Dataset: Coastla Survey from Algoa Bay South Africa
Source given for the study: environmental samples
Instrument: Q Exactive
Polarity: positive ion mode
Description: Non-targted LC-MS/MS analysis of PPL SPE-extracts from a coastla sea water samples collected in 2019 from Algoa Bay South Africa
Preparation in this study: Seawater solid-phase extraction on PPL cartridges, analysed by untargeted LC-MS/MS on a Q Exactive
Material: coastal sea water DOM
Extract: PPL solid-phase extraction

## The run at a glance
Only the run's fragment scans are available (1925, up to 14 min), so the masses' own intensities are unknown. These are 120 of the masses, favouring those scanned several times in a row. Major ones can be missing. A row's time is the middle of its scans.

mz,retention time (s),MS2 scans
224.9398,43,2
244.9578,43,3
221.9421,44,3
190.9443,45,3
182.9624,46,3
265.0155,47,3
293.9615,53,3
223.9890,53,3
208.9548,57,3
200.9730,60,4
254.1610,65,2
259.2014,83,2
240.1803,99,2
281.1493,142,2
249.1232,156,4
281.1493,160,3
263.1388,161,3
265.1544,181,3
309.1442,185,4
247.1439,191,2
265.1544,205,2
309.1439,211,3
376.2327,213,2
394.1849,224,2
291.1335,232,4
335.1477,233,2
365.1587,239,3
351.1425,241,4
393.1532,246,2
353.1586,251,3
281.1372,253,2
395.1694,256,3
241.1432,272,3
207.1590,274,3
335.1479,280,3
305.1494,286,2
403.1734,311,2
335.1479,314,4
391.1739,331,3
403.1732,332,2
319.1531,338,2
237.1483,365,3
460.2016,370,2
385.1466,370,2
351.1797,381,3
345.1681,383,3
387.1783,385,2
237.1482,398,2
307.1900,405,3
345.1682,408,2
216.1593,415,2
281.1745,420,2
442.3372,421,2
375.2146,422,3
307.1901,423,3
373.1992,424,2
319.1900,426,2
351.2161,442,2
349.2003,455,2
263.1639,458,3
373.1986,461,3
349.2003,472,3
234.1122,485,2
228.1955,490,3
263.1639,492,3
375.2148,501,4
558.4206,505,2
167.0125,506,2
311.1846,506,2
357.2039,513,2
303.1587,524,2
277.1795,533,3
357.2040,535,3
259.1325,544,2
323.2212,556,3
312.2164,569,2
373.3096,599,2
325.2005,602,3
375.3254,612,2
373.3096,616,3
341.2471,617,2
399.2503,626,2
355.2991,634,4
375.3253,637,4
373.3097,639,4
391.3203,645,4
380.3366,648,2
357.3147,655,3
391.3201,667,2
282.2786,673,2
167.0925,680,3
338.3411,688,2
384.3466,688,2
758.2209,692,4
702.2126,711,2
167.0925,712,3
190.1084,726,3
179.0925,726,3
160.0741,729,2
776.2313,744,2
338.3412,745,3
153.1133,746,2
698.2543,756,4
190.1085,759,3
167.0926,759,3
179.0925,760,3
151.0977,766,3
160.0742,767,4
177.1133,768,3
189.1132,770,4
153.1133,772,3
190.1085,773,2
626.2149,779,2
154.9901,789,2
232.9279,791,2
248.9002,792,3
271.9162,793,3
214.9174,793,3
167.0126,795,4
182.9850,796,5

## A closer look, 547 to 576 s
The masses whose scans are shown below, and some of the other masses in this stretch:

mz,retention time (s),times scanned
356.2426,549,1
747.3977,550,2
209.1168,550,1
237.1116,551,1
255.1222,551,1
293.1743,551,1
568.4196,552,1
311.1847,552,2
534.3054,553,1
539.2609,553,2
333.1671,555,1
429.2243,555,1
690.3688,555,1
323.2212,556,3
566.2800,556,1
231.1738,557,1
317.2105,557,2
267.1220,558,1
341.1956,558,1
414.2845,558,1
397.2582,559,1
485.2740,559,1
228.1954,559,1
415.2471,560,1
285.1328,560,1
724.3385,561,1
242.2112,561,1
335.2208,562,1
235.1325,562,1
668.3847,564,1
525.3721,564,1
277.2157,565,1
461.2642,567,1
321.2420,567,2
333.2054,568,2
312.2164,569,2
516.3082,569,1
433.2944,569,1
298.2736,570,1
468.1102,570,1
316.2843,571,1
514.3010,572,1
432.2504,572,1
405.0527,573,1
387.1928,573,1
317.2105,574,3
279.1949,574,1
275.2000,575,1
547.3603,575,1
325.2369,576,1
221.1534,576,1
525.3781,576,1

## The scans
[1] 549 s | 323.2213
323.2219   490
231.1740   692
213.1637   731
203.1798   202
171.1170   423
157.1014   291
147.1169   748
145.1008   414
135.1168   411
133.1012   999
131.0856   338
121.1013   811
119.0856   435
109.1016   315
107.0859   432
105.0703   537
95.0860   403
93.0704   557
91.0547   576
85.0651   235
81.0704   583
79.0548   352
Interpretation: The ion is C19H31O4+. Confidence 1.00.

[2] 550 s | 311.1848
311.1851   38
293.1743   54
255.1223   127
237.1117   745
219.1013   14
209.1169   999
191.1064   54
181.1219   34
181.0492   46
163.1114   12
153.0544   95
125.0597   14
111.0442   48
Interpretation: Mass differences fit C4H8 to 255.1223. Assigned product ions: 255.1223 C13H19O5+, 237.1117 C13H17O4+, 209.1169 C12H17O3+. Ion formula probably C17H27O5+. Confidence 0.83.

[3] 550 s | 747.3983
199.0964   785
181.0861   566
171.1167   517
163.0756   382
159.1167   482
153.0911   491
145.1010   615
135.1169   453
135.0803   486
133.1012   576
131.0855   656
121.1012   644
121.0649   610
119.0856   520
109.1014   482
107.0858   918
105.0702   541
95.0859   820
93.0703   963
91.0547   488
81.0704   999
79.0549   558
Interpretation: Small ions: 131.0855 C10H11+, 107.0858 C8H11+, 95.0859 C7H11+, 93.0703 C7H9+, 81.0704 C6H9+. Formula candidates: C33H63O18+, score 0.13.

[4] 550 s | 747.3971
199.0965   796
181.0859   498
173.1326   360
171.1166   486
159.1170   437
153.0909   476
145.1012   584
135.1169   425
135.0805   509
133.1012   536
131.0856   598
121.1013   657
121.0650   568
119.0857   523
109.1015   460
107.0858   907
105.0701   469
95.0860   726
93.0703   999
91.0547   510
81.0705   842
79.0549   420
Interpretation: Small ions: 131.0856 C10H11+, 107.0858 C8H11+, 95.0860 C7H11+, 93.0703 C7H9+, 81.0705 C6H9+. Formula candidates: C37H63O13S+, score 0.54. If right, neutral C37H62O13S, [M+H]+.

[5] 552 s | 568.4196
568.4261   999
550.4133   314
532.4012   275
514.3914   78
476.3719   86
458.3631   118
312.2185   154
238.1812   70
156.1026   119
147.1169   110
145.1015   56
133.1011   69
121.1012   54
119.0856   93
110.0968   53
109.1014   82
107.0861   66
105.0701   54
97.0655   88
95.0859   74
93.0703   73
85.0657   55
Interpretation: Mass differences fit 2 H2O to 532.4012. Small ions: 156.1026 C8H14NO2+, 147.1169 C11H15+, 119.0856 C9H11+, 109.1014 C8H13+, 97.0655 C6H9O+.

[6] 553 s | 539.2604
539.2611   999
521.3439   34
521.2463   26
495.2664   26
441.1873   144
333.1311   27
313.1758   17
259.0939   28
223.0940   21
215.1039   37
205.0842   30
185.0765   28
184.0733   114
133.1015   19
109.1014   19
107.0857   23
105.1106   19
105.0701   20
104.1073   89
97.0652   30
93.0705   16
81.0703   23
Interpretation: Small ions: 107.0857 C8H11+, 105.0701 C8H9+, 104.1073 C5H14NO+, 97.0652 C6H9O+, 81.0703 C6H9+.

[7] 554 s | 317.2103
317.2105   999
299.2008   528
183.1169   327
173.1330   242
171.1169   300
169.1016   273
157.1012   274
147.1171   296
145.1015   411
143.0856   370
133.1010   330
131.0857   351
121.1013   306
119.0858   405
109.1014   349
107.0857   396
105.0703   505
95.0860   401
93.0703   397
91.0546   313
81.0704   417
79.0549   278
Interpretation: Peaks explained: 299.2008 C20H27O2+, 105.0703 C8H9+, 81.0704 C6H9+. The ion is C20H29O3+. Confidence 1.00.

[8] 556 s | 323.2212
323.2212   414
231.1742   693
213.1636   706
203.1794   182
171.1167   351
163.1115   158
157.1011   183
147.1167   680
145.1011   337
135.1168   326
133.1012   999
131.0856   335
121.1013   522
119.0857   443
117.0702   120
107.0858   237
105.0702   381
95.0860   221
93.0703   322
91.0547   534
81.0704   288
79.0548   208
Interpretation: The ion is C19H31O4+. Confidence 1.00.

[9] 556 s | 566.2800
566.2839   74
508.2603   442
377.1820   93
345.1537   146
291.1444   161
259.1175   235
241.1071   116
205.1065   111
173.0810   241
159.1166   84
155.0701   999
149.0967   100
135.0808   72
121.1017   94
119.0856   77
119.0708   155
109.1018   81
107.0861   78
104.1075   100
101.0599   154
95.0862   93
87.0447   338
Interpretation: Ion C25H44NO13+, likely [M+NH4]+ of C25H40O13; structure open. Confidence 0.94. Class: Carboxylic acids and derivatives.
Chance of each structure for C25H40O13 [M+NH4]+: COC(=O)CC(C)OC(=O)CC(C)OC(=O)CC(C)OC(=O)CC(C)OC(=O)CC(C)OC(=O)CC(C)O (in silico), p=16%; something else, p=84%

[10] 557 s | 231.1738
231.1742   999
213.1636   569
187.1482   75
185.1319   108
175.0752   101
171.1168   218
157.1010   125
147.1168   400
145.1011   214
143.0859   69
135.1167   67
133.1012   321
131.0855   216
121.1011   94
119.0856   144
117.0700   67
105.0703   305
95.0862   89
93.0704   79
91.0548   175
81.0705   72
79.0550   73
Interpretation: The ion is C16H23O+. Confidence 1.00.

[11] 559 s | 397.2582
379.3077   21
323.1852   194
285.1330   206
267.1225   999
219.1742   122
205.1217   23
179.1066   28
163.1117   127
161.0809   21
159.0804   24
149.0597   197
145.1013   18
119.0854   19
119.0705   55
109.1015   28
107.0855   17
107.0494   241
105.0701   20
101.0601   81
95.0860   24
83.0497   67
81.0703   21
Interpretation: Ion C22H37O6+, likely [M+H]+ of C22H36O6; structure open. Confidence 0.91.
Chance of each structure for C22H36O6 [M+H]+: CC(C)(C)c1cc(CCC(=O)OCC(CO)(CO)CO)cc(C(C)(C)C)c1O, p=44%; something else, p=56%

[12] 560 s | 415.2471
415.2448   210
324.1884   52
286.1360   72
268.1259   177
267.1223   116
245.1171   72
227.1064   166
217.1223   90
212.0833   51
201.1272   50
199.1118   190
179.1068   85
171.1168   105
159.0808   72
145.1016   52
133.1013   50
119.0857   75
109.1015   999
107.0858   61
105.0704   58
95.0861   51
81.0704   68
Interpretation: The ion is C25H35O5+. Confidence 1.00. Class: Prenol lipids.

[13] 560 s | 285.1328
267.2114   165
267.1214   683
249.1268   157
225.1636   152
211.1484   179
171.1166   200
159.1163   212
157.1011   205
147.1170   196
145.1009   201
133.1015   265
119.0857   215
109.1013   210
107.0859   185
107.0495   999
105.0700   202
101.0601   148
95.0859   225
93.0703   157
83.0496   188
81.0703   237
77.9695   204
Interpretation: Ion C14H21O6+, likely [M+H]+ of C14H20O6; structure open. Confidence 0.96.

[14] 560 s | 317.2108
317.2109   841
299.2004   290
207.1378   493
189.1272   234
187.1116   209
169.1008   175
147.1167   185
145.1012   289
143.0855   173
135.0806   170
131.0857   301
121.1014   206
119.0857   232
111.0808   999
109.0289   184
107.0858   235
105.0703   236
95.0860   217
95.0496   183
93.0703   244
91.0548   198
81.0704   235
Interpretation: Peaks explained: 131.0857 C10H11+, 111.0808 C7H11O+, 107.0858 C8H11+, 105.0703 C8H9+, 93.0703 C7H9+, 81.0704 C6H9+. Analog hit: 4-Androsten-11beta-ol-3,17-dione | CC12CC(O)C3C(CCC4=CC(=O)CCC43C)C1CCC2=O | [M+H]+ | delta +14.0157 | +CH2. Likely C20H28O3, observed as [M+H]+. Treat the relationship as a lead only.

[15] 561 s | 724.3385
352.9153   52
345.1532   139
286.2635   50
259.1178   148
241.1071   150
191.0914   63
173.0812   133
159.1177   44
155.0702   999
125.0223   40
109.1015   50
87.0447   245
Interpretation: Ion C32H54NO17+, likely [M+NH4]+ of C32H50O17; structure open. Confidence 0.98. Class: Carboxylic acids and derivatives.
Chance of each structure for C32H50O17 [M+NH4]+: CC(O)CC(=O)OC(C)CC(=O)OC(C)CC(=O)OC(C)CC(=O)OC(C)CC(=O)OC(C)CC(=O)OC(C)CC(=O)OC(C)CC(=O)O (in silico), p=24%; something else, p=76%

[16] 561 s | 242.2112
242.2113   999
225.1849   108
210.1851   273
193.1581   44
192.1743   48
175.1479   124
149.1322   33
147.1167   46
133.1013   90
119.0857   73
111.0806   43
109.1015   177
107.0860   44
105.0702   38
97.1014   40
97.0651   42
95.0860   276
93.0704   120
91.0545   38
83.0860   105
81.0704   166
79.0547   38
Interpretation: The ion is C14H28NO2+. Confidence 1.00.

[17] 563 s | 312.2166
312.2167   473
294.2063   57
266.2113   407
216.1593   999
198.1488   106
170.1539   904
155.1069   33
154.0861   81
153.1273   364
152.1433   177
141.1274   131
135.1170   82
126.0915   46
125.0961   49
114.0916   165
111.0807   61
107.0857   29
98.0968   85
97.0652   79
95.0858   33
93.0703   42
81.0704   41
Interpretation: The ion is C17H30NO4+. Confidence 1.00. Class: Carboxylic acids and derivatives.

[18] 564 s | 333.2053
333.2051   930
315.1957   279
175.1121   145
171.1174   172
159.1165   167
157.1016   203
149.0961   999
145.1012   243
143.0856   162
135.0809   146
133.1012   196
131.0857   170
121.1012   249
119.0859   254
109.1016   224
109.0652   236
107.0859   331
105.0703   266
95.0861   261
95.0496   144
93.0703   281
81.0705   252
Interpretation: The ion is C20H29O4+. Confidence 1.00.

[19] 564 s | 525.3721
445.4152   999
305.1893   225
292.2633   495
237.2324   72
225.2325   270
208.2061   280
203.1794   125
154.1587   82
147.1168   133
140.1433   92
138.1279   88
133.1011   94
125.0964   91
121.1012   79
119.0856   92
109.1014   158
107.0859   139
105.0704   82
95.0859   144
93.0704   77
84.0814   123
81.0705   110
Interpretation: Assigned ions: 445.4152 C29H53N2O+, 305.1893 C14H29N2O3S+, 292.2633 C19H34NO+, 225.2325 C14H29N2+, 208.2061 C14H26N+, 109.1014 C8H13+. Ion formula probably C29H53N2O4S+. Confidence 0.59.

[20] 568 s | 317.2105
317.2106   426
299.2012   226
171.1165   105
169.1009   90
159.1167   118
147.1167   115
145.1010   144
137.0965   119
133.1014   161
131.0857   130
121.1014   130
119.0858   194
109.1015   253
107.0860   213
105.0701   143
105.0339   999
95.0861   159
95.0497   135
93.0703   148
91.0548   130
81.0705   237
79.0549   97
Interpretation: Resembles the [M+H-H2O]+ spectrum of FA 20:4;O (m/z 303.2319); the precursor differs by +O -H2. That gives C20H29O3+. The scaffold is a hypothesis.

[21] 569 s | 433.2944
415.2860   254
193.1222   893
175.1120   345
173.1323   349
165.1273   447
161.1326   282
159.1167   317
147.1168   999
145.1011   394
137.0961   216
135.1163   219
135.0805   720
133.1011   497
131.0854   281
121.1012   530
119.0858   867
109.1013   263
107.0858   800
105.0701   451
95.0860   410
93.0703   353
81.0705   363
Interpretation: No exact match. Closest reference: terpestacin, CC1=CCC2(C)C(=O)C(=O)C(=C(C)CO)C2CCC(C)C(O)CCC(C)=CCC1 ([M+H]+ 403.2843), shifted by +30.0106 (+CH2O). So [M+H]+ of C26H40O5. The scaffold is a hypothesis.

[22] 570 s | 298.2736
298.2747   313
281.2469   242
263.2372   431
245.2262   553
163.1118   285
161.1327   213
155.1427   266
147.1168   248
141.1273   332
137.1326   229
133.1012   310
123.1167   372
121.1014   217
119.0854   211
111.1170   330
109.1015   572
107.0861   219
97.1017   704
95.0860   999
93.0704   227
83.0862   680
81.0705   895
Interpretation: Peaks explained: 245.2262 C18H29+, 109.1015 C8H13+, 97.1017 C7H13+, 95.0860 C7H11+, 83.0862 C6H11+, 81.0705 C6H9+. The ion is C18H36NO2+. Confidence 1.00. Class: Fatty Acyls.

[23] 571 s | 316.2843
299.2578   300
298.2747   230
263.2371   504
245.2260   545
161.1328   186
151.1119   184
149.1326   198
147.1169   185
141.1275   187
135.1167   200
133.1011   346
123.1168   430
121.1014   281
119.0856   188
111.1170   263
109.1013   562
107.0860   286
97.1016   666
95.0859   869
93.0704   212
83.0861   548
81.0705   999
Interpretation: Fragments: 109.1013 C8H13+, 97.1016 C7H13+, 95.0859 C7H11+, 81.0705 C6H9+. The ion is C18H38NO3+. Confidence 1.00.

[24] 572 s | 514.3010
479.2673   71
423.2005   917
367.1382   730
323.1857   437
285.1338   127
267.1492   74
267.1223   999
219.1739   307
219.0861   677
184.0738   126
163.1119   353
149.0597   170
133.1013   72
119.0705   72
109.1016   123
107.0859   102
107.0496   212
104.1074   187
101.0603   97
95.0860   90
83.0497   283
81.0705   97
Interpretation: Ion C26H44NO9+, likely [M+NH4]+ of C26H40O9; structure open. Confidence 0.96. Class: Benzene and substituted derivatives.
Chance of each structure for C26H40O9 [M+NH4]+: CC(C)(C)c1cc(CCC(=O)OCC(CO)(CO)COC(=O)CCC(=O)O)cc(C(C)(C)C)c1O (in silico), p=17%; something else, p=83%

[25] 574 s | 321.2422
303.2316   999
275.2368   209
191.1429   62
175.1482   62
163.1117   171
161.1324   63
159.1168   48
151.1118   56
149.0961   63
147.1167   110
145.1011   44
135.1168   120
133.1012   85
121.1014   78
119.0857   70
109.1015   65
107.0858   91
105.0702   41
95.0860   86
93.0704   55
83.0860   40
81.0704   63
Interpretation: Mass differences fit H2O to 303.2316, CH2O2 to 275.2368. Assigned product ions: 303.2316 C20H31O2+, 275.2368 C19H31O+, 163.1117 C11H15O+, 147.1167 C11H15+, 135.1168 C10H15+, 107.0858 C8H11+. Tentatively 12,15-Epoxy-13,14-dimethyloctadeca-12,14,16-trienoic acid, CC=Cc1oc(CCCCCCCCCCC(=O)O)c(C)c1C or a related isomer (C20H32O3, [M+H]+). Confidence 0.58.

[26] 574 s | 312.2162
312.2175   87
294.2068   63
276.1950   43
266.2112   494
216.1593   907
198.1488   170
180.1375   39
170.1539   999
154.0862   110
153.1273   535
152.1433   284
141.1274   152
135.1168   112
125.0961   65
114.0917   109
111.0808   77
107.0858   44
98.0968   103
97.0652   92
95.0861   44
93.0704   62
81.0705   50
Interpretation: The ion is C17H30NO4+. Confidence 1.00. Class: Carboxylic acids and derivatives.

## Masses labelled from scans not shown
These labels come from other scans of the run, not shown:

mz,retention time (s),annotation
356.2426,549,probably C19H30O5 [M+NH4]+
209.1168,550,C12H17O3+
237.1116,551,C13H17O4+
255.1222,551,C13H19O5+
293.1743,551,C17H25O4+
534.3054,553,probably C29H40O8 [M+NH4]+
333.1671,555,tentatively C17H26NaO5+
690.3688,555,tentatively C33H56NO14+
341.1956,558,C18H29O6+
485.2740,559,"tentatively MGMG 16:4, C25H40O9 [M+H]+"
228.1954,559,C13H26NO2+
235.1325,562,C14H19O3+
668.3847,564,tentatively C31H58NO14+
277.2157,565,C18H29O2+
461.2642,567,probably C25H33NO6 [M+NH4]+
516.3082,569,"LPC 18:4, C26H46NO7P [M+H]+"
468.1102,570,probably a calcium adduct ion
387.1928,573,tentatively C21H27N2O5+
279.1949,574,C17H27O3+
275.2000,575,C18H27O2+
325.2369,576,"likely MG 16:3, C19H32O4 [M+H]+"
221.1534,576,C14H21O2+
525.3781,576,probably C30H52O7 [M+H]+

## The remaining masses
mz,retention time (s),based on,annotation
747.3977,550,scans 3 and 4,unknown
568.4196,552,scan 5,unknown
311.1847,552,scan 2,tentatively C17H27O5+
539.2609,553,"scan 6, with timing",probably [M+Na]+ of the molecule that gives 534.3054 (C29H40O8)
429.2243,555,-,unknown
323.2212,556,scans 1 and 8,C19H31O4+
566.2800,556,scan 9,probably C25H40O13 [M+NH4]+
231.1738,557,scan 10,C16H23O+
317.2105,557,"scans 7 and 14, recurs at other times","probably C20H28O3 [M+H]+ (perhaps background, or a peak's tail)"
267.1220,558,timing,probably [M+H-H2O]+ of the molecule that gives 285.1328 (C14H20O6)
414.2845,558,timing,probably [M+NH4]+ of the molecule that gives 397.2582 (C22H36O6)
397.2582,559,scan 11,probably C22H36O6 [M+H]+
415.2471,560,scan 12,C25H35O5+
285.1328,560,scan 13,probably C14H20O6 [M+H]+
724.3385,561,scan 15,probably C32H50O17 [M+NH4]+
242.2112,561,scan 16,C14H28NO2+
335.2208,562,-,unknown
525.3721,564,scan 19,tentatively C29H53N2O4S+
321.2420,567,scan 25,"tentatively 12,15-Epoxy-13,14-dimethyloctadeca-12,14,16-trienoic acid or an isomer, C20H32O3 [M+H]+"
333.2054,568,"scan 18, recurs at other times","C20H29O4+ (perhaps background, or a peak's tail)"
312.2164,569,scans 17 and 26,C17H30NO4+
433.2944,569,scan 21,probably C26H40O5 [M+H]+
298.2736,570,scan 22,C18H36NO2+
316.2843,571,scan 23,C18H38NO3+
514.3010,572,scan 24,probably C26H40O9 [M+NH4]+
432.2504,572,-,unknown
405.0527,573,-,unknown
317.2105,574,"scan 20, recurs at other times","C20H29O3+ (perhaps background, or a peak's tail)"
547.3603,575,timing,probably [M+Na]+ of the molecule that gives 525.3781 (C30H52O7)

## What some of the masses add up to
- At 553 s, 2 masses probably come from one molecule, C29H40O8: 534.3054 [M+NH4]+ and 539.2609 [M+Na]+.
- At 559 s, 2 masses probably come from one molecule, C22H36O6: 397.2582 [M+H]+ and 414.2845 [M+NH4]+.
- At 560 s, 2 masses probably come from one molecule, C14H20O6: 285.1328 [M+H]+ and 267.1220 [M+H-H2O]+.
- At 576 s, 2 masses probably come from one molecule, C30H52O7: 525.3781 [M+H]+ and 547.3603 [M+Na]+.